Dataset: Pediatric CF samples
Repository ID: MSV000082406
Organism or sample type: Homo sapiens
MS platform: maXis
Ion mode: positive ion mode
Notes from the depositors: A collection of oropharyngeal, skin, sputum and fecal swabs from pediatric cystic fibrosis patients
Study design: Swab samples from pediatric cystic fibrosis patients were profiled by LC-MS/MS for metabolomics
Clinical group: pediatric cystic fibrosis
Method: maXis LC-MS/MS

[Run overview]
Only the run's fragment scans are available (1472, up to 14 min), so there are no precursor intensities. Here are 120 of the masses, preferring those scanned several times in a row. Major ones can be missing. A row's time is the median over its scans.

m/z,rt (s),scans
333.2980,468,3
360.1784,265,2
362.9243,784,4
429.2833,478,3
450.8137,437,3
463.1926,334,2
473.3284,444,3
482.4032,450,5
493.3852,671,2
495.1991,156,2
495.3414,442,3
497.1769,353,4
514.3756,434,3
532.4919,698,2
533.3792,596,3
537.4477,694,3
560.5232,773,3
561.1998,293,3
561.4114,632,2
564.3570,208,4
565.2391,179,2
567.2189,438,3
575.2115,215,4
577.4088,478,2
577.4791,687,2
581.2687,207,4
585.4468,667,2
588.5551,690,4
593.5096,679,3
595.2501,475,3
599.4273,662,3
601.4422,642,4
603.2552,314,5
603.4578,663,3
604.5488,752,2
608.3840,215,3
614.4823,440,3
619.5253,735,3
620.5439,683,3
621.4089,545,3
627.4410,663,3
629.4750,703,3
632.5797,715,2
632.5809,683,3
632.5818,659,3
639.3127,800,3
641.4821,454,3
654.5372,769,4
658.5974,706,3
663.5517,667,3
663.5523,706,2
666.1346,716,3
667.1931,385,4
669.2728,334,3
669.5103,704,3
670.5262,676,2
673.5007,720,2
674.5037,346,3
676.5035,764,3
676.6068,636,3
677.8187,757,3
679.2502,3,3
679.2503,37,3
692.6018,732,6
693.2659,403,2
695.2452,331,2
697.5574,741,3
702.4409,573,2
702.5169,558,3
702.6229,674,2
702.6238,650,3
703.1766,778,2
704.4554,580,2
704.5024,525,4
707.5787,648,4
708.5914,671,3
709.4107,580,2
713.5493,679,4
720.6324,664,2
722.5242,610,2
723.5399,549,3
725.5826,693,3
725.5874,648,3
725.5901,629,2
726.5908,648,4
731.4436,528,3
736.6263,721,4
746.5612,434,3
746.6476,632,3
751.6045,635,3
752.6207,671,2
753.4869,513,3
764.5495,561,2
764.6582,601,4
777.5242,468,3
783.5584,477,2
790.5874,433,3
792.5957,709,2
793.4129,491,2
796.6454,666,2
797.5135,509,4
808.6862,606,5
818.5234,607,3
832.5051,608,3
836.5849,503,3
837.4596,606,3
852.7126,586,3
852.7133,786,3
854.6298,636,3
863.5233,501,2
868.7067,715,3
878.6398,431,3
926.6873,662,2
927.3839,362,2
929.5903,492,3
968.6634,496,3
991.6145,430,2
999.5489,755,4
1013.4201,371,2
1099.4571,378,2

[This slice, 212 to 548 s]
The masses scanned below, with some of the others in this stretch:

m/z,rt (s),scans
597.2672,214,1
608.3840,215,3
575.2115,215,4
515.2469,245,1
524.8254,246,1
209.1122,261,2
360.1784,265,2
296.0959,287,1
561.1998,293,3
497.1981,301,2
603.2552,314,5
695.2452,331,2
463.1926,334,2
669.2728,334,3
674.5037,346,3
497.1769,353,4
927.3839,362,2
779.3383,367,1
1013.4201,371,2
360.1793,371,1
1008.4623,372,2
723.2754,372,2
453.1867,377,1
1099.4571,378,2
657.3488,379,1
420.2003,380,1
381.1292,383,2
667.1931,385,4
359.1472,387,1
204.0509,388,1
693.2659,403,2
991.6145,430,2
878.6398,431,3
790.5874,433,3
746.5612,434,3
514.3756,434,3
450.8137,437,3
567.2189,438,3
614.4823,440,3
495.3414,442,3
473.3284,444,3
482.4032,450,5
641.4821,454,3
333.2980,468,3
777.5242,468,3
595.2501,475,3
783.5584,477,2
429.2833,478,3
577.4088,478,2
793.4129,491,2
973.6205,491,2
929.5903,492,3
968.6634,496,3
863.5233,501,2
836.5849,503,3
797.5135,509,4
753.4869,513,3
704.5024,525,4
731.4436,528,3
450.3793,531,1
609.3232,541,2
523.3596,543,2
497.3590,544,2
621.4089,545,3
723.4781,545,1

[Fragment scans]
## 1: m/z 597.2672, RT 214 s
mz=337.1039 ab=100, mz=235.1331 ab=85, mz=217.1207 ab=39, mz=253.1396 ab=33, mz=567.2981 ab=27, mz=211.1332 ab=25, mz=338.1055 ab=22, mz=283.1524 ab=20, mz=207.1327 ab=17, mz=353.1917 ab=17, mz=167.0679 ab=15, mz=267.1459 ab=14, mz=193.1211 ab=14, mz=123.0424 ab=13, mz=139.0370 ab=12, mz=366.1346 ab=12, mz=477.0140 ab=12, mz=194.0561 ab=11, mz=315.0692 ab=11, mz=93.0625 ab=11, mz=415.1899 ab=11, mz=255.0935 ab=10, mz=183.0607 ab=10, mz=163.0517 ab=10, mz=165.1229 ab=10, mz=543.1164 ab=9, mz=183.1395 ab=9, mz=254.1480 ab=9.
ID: Tentative formulas, best first: C27H42N4O9P+, score 0.11. By mass alone: 165.1229 C6H17N2O3+.

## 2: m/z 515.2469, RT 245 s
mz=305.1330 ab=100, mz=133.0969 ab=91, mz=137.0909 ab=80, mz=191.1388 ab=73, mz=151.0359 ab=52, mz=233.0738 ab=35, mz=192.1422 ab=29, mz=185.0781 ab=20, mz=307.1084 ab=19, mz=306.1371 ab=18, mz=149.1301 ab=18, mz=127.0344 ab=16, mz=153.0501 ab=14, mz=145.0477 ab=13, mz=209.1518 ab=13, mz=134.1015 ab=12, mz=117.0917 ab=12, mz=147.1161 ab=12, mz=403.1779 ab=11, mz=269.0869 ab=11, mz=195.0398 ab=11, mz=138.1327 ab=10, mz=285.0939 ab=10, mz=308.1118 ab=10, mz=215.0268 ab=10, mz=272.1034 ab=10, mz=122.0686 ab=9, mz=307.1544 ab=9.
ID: Ion formula probably C25H39O11+. This spectrum alone may not be enough to confirm it. Some main peaks are unassigned, so the spectrum may be mixed.

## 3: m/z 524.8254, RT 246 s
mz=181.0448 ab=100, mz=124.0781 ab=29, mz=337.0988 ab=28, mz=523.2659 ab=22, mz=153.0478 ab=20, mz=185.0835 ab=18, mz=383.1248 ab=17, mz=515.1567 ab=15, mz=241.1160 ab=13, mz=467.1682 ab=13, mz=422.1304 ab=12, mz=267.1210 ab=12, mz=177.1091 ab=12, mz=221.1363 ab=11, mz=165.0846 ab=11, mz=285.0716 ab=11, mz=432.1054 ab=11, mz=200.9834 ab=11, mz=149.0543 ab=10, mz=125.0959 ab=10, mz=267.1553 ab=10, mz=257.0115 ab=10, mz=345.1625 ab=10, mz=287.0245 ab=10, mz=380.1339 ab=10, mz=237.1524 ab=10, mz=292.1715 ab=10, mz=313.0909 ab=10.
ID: By mass alone: 125.0959 C8H13O+.

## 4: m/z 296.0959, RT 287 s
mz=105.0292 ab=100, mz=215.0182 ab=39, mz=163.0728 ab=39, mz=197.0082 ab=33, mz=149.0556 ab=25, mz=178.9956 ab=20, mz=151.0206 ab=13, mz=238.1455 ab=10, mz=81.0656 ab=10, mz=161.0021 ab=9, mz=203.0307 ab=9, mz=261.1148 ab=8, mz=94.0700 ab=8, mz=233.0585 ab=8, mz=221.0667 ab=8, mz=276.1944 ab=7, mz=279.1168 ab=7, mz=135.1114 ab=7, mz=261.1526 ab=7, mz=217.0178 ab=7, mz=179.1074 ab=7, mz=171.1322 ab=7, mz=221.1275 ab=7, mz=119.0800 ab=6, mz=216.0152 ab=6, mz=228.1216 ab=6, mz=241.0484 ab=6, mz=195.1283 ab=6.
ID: Not annotated.

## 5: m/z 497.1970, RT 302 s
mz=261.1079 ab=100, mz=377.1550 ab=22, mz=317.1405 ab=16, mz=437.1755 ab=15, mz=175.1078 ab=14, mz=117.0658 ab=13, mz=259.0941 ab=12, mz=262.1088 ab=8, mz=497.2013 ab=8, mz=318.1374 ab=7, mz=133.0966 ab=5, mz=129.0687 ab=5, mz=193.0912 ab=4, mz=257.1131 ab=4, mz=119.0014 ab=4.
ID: Losses from the precursor: C2H4O2 to 437.1755. By mass alone: 133.0966 C5H13N2O2+, 129.0687 C10H9+, 117.0658 C4H9N2O2+.

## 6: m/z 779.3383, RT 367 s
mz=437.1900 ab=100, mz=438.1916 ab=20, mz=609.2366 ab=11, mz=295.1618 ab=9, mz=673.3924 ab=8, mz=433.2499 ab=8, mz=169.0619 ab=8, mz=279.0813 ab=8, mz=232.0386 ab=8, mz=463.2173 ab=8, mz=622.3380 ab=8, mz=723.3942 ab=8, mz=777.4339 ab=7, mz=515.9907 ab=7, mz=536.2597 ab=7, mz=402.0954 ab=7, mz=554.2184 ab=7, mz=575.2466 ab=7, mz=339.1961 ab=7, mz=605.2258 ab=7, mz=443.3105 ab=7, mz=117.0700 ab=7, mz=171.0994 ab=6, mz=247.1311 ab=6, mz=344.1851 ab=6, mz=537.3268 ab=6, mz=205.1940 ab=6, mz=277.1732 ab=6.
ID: By mass alone: 117.0700 C9H9+.

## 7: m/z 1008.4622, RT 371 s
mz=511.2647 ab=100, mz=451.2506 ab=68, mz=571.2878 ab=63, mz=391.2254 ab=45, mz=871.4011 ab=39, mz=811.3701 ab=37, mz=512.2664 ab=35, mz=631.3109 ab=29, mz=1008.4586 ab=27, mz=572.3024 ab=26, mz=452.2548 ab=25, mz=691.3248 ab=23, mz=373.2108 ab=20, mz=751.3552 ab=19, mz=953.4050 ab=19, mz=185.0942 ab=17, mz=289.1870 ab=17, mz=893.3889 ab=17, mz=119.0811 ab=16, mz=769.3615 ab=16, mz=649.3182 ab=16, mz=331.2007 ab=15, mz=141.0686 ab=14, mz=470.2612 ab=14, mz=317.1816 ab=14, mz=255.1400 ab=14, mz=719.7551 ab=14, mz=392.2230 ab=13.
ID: Ion formula probably C46H74NO23+. This ion alone may not settle the call. Confidence 0.69.
Peak assignments:
  1008.4586 C46H74NO23+ (precursor)
  953.4050 C42H67NO23+•
  893.3889 C40H63NO21+•
  871.4011 C38H65NO21+•
  811.3701 C40H59O17+
  769.3615 C38H57O16+
  649.3182 C34H49O12+
  631.3109 C34H47O11+
  571.2878 C32H43O9+
  470.2612 C35H34O+•
  451.2506 C21H39O10+
  391.2254 C26H31O3+
  141.0686 C11H9+

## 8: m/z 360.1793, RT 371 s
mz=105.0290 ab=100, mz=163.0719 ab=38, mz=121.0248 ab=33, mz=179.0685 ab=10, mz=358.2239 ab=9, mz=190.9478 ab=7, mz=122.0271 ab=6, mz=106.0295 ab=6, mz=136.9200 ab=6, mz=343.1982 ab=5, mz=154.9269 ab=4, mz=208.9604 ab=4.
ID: Composition C20H26NO5+; not identified further. This scan alone may not settle the call. Some main peaks are unassigned, so the spectrum may be mixed.

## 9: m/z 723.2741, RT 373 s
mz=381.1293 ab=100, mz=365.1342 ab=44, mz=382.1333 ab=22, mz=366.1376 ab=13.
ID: Ion formula probably C40H44NaO11+. Confidence 0.70.
Peak assignments:
  381.1293 C20H22NaO6+
  365.1342 C20H22NaO5+

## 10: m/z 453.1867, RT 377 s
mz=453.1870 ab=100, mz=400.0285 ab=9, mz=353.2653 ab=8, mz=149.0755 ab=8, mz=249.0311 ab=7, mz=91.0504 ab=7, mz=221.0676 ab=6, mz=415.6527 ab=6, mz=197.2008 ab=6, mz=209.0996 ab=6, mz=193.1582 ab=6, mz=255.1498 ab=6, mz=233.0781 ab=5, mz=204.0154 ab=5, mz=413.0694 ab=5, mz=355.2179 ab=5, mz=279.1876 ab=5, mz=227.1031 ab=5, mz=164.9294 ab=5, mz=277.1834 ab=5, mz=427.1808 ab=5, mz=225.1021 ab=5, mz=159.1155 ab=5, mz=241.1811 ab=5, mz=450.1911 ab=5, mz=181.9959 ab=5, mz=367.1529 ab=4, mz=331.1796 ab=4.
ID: Ion formula probably C24H30NaO7+. This ion alone may not settle the call.

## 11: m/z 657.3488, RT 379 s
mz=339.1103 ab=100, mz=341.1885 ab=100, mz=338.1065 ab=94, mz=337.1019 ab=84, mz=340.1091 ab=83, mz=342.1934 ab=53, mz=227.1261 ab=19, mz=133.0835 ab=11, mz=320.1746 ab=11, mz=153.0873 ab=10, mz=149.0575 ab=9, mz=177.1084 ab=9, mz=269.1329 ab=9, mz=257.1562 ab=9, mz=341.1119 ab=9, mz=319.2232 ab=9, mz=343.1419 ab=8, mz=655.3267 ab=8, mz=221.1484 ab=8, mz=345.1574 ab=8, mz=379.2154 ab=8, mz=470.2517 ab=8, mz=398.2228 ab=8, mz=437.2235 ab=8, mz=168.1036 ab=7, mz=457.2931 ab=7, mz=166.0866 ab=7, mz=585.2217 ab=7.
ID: By mass alone: 166.0866 C9H12NO2+.

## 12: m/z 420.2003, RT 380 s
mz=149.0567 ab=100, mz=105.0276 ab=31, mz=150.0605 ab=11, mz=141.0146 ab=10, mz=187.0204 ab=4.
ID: Composition C22H30NO7+; not identified further. This scan alone may not settle the call. Some main peaks are unassigned, so the spectrum may be mixed.

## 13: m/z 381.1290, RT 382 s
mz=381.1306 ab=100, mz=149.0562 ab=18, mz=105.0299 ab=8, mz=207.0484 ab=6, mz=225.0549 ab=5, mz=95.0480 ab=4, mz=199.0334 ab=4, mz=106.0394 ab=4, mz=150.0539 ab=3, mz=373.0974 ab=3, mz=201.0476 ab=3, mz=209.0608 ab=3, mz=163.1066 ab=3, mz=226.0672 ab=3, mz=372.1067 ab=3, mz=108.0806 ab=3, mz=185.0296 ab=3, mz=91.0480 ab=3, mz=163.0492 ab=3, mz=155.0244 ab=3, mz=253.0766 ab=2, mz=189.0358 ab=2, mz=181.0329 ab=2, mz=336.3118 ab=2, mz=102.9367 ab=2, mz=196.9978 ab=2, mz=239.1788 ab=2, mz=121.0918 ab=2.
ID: Ion formula probably C20H22NaO6+. This scan alone may not settle the call.

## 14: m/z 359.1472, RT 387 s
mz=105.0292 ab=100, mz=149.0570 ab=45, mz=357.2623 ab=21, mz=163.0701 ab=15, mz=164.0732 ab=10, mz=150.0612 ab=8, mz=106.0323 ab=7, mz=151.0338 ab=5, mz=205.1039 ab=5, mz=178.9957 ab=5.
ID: Composition C20H23O6+; not identified further. This scan alone may not settle the call. Some main peaks are unassigned, so the spectrum may be mixed.

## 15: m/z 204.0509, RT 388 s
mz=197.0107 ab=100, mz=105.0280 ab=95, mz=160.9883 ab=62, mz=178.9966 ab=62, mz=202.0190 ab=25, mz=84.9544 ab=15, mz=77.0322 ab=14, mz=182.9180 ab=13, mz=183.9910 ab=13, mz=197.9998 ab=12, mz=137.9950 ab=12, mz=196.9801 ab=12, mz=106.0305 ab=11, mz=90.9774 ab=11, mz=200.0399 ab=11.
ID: Likely calcium adduct ion: CaC4H15NO4Na+. Confidence 0.52.

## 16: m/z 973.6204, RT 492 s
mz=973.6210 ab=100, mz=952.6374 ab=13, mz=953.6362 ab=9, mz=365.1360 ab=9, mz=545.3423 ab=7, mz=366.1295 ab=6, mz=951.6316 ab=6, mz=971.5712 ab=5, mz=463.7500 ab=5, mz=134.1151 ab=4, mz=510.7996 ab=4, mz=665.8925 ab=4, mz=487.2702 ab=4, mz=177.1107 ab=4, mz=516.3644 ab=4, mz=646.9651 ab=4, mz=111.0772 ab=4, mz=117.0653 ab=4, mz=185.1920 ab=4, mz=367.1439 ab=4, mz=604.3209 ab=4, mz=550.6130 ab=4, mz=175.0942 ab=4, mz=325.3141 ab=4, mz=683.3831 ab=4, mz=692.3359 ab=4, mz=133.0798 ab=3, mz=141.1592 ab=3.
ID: By mass alone: 117.0653 C4H9N2O2+.

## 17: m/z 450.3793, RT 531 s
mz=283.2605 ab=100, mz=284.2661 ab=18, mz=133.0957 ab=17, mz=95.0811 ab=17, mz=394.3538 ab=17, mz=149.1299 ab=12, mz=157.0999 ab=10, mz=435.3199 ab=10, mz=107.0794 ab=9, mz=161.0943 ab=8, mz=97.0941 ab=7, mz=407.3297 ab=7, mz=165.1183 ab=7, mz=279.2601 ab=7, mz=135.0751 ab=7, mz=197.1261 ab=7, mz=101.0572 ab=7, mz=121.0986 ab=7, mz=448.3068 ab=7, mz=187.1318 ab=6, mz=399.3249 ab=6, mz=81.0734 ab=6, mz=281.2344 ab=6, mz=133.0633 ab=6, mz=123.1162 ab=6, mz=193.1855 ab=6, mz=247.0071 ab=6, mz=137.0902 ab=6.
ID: By mass alone: 157.0999 C12H13+, 123.1162 C9H15+.

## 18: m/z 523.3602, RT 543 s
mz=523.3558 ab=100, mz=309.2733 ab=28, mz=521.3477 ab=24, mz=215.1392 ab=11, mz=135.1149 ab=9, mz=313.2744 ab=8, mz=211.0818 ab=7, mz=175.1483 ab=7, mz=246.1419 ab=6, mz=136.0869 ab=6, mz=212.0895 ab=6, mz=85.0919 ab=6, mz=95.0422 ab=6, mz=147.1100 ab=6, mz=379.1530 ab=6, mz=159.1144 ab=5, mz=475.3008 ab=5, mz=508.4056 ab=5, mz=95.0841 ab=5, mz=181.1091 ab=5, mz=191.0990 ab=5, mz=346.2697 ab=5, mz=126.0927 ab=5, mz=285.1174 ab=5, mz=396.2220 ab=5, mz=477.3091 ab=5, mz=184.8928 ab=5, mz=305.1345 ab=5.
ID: Ion formula probably C28H52NaO7+. This scan alone may not settle the call.

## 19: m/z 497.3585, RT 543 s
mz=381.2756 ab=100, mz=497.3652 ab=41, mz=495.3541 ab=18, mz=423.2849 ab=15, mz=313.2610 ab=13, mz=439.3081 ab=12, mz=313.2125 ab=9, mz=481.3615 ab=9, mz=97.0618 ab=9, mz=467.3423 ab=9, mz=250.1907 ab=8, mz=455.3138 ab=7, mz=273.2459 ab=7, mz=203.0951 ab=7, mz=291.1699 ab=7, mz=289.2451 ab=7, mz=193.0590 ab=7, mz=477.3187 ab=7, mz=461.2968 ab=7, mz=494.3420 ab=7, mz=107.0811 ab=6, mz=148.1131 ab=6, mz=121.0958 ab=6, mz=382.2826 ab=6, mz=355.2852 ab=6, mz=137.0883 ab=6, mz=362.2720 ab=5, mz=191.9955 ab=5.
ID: Ion formula probably C30H50NaO4+. Confidence 0.63.
Peak assignments:
  455.3138 C27H44NaO4+
  423.2849 C26H40NaO3+
  381.2756 C24H38NaO2+
  313.2125 C19H30NaO2+
  97.0618 C4H10NaO+

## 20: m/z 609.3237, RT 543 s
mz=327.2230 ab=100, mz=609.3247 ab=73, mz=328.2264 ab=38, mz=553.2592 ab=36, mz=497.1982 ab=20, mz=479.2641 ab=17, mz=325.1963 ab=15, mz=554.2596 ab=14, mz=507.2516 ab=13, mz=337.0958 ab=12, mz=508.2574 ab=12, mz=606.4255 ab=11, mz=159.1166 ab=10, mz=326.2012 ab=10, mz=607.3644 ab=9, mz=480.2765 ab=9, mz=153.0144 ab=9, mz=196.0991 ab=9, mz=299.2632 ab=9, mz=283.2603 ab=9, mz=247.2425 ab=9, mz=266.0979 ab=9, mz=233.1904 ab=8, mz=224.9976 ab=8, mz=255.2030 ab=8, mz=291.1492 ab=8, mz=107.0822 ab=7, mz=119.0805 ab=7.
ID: Losses from the precursor: C4H8 to 553.2592. By mass alone: 159.1166 C12H15+, 119.0805 C4H11N2O2+.

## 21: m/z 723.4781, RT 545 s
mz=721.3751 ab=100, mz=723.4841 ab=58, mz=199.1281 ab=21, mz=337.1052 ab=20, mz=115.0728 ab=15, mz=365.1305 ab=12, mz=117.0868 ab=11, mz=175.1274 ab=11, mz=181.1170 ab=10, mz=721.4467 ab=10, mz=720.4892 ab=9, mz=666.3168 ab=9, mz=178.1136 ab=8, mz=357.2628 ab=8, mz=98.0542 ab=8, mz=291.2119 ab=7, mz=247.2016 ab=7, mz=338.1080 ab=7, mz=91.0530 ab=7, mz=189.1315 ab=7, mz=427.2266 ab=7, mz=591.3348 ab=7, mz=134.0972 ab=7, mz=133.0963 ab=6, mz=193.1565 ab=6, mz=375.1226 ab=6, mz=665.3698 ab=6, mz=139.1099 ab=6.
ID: By mass alone: 133.0963 C5H13N2O2+.

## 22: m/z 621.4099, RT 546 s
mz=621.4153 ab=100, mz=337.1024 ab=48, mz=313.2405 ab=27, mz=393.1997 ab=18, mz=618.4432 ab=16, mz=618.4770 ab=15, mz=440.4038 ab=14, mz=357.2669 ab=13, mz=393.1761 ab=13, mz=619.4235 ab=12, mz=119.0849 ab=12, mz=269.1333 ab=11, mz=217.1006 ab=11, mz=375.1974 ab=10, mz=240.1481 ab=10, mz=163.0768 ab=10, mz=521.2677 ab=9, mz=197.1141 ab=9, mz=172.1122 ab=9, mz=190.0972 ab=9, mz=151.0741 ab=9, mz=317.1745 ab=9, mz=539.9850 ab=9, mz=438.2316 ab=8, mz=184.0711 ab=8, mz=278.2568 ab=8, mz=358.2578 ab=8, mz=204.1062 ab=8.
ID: By mass alone: 172.1122 C12H14N+, 119.0849 C9H11+.

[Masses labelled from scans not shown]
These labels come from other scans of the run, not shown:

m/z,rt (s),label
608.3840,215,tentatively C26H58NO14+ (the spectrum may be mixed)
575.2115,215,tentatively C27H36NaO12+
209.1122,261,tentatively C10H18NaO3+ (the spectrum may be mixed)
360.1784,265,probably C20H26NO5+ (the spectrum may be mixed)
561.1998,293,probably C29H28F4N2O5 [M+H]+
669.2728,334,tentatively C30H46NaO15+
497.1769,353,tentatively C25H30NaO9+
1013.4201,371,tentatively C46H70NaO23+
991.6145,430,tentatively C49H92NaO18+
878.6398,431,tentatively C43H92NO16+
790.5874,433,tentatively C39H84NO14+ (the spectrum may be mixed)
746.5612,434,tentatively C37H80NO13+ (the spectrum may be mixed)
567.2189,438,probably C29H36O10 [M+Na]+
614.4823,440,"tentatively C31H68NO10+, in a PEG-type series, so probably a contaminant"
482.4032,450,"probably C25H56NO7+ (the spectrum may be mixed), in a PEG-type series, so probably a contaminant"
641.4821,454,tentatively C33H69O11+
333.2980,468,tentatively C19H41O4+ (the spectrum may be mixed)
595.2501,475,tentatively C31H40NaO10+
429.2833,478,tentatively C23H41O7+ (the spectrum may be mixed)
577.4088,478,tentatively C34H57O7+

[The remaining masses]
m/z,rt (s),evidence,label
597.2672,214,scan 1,unknown
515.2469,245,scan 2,tentatively C25H39O11+ (the spectrum may be mixed)
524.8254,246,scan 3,unknown
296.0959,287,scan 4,unknown
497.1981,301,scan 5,unknown
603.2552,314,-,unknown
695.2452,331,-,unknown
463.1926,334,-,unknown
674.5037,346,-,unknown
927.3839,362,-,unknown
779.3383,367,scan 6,unknown
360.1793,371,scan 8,probably C20H26NO5+ (the spectrum may be mixed)
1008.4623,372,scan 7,tentatively C46H74NO23+
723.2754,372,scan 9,tentatively C40H44NaO11+
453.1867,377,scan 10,tentatively C24H30NaO7+
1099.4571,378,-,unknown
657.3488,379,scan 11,unknown
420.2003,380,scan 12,probably C22H30NO7+ (the spectrum may be mixed)
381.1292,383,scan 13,tentatively C20H22NaO6+
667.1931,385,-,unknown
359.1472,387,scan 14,probably C20H23O6+ (the spectrum may be mixed)
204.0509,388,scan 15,probably a calcium adduct ion
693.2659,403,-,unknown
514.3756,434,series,"probably an ethoxylated polymer, in a series with steps of C2H4O"
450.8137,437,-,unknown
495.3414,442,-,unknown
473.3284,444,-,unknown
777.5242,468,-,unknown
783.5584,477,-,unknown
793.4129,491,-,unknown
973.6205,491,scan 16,unknown
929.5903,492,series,"probably an ethoxylated polymer, in a series with steps of C2H4O"
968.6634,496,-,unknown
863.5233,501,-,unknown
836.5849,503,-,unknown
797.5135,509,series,"probably an ethoxylated polymer, in a series with steps of C2H4O"
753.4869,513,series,"probably an ethoxylated polymer, in a series with steps of C2H4O"
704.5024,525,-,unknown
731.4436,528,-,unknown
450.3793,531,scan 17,unknown
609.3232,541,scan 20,unknown
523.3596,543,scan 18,tentatively C28H52NaO7+
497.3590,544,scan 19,tentatively C30H50NaO4+
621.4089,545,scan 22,unknown
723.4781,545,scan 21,unknown